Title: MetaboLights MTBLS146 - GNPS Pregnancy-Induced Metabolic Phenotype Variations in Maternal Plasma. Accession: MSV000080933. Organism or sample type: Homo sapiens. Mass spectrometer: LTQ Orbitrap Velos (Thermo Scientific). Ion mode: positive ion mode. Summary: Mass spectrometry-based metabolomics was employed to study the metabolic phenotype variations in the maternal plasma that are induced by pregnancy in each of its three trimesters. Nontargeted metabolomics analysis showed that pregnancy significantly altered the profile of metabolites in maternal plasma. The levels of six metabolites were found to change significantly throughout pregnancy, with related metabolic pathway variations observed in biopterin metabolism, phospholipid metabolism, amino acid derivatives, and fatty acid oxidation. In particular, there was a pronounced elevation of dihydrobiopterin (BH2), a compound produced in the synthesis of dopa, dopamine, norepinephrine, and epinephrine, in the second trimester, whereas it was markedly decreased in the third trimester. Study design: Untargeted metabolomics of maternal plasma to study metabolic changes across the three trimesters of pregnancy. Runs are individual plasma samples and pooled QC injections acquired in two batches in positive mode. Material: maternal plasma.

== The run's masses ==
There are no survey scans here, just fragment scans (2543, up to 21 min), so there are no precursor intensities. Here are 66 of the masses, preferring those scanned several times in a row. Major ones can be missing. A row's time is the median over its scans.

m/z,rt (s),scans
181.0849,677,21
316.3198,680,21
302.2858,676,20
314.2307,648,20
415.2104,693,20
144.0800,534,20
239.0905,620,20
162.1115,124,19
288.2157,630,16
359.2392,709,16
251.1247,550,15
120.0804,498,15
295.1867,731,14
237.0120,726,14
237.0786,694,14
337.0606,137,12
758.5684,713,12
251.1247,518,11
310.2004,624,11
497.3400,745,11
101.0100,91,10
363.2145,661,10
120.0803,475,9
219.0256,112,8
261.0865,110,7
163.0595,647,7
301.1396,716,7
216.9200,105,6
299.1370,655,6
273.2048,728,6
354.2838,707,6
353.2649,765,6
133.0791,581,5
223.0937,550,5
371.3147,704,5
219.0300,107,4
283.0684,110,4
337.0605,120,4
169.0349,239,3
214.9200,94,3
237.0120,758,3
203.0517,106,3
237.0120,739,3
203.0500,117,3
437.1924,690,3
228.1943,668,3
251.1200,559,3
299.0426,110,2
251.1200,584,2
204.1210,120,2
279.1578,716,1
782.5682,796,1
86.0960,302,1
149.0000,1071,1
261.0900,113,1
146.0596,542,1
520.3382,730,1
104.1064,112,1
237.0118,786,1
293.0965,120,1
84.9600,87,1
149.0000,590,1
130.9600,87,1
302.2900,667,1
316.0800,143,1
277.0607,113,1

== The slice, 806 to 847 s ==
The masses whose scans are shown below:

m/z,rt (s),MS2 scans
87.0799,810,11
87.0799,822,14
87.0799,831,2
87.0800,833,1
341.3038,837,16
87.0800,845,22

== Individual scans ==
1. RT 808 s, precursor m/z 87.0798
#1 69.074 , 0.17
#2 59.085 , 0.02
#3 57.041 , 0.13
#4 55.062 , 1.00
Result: Best ion formula, uncertain: C5H11O+. A better scan would help confirm this. Some main peaks are unassigned, so the spectrum may be mixed.

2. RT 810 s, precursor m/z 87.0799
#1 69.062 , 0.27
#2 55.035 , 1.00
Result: Best ion formula, uncertain: C5H11O+. A better scan would help confirm this. Some main peaks are unassigned, so the spectrum may be mixed.

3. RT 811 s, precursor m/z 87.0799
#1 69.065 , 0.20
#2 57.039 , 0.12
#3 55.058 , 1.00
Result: Composition C5H11O+; not identified further. A better scan would help confirm this. Some main peaks are unassigned, so the spectrum may be mixed.

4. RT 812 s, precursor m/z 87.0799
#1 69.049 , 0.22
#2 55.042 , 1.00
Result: Composition C5H11O+; not identified further. A better scan would help confirm this. Some main peaks are unassigned, so the spectrum may be mixed.

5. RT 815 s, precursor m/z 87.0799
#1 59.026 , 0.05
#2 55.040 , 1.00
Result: Best ion formula, uncertain: C5H11O+. A better scan would help confirm this. Some main peaks are unassigned, so the spectrum may be mixed.

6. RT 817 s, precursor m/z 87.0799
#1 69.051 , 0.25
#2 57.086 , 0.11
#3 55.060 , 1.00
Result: Best ion formula, uncertain: C5H11O+. Some main peaks are unassigned, so the spectrum may be mixed.

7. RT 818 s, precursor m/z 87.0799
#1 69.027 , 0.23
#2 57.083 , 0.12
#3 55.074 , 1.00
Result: Composition C5H11O+; not identified further. A better scan would help confirm this. Some main peaks are unassigned, so the spectrum may be mixed.

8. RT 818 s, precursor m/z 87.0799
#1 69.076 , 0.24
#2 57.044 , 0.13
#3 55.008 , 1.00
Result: Composition C5H11O+; not identified further. A better scan would help confirm this. Some main peaks are unassigned, so the spectrum may be mixed.

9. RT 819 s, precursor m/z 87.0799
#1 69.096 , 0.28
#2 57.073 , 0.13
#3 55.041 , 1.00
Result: Best ion formula, uncertain: C5H11O+. A better scan would help confirm this. Some main peaks are unassigned, so the spectrum may be mixed.

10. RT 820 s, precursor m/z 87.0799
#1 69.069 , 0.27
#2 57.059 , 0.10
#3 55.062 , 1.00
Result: Composition C5H11O+; not identified further. A better scan would help confirm this. Some main peaks are unassigned, so the spectrum may be mixed.

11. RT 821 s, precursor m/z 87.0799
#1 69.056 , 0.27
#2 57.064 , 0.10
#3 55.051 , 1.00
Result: Best ion formula, uncertain: C5H11O+. Some main peaks are unassigned, so the spectrum may be mixed.

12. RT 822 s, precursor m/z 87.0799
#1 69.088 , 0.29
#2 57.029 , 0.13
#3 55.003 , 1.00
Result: Best ion formula, uncertain: C5H11O+. Some main peaks are unassigned, so the spectrum may be mixed.

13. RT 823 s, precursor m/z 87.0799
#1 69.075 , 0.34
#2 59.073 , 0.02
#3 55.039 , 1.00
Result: Best ion formula, uncertain: C5H11O+. A better scan would help confirm this. Some main peaks are unassigned, so the spectrum may be mixed.

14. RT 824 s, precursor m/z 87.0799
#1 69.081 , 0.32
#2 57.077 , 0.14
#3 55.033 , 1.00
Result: Best ion formula, uncertain: C5H11O+. Some main peaks are unassigned, so the spectrum may be mixed.

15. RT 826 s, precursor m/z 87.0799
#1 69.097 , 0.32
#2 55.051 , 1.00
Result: Best ion formula, uncertain: C5H11O+. A better scan would help confirm this. Some main peaks are unassigned, so the spectrum may be mixed.

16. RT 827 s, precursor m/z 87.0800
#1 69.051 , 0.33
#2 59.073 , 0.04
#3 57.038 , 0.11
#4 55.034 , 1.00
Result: Best ion formula, uncertain: C5H11O+. A better scan would help confirm this. Some main peaks are unassigned, so the spectrum may be mixed.

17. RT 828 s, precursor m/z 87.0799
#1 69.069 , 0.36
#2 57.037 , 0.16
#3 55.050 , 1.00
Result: Composition C5H11O+; not identified further. A better scan would help confirm this. Some main peaks are unassigned, so the spectrum may be mixed.

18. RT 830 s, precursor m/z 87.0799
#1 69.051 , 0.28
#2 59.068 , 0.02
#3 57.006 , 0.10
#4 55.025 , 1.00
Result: Composition C5H11O+; not identified further. A better scan would help confirm this. Some main peaks are unassigned, so the spectrum may be mixed.

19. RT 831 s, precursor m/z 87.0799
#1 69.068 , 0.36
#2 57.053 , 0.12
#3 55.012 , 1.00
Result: Best ion formula, uncertain: C5H11O+. A better scan would help confirm this. Some main peaks are unassigned, so the spectrum may be mixed.

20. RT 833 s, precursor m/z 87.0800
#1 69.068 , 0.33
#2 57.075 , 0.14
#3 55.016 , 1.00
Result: Best ion formula, uncertain: C5H11O+. A better scan would help confirm this. Some main peaks are unassigned, so the spectrum may be mixed.

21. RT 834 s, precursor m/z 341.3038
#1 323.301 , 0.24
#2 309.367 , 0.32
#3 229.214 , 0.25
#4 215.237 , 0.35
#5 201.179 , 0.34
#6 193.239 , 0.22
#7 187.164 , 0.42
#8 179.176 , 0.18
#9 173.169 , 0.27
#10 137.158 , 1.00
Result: Best ion formula, uncertain: C21H41O3+. A better scan would help confirm this. Some main peaks are unassigned, so the spectrum may be mixed.

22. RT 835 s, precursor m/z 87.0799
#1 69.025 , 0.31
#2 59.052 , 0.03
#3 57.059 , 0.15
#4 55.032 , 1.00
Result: Best ion formula, uncertain: C5H11O+. A better scan would help confirm this. Some main peaks are unassigned, so the spectrum may be mixed.

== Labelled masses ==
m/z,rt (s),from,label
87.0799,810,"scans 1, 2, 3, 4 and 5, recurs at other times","tentatively C5H11O+ (the spectrum may be mixed) (perhaps background, or a peak's tail)"
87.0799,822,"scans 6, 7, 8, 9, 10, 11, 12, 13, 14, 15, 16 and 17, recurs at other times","tentatively C5H11O+ (the spectrum may be mixed) (perhaps background, or a peak's tail)"
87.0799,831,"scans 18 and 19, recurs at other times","probably C5H11O+ (the spectrum may be mixed) (perhaps background, or a peak's tail)"
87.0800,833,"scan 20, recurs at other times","tentatively C5H11O+ (the spectrum may be mixed) (perhaps background, or a peak's tail)"
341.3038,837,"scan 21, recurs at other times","tentatively C21H41O3+ (the spectrum may be mixed) (perhaps background, or a peak's tail)"
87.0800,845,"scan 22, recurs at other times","tentatively C5H11O+ (the spectrum may be mixed) (perhaps background, or a peak's tail)"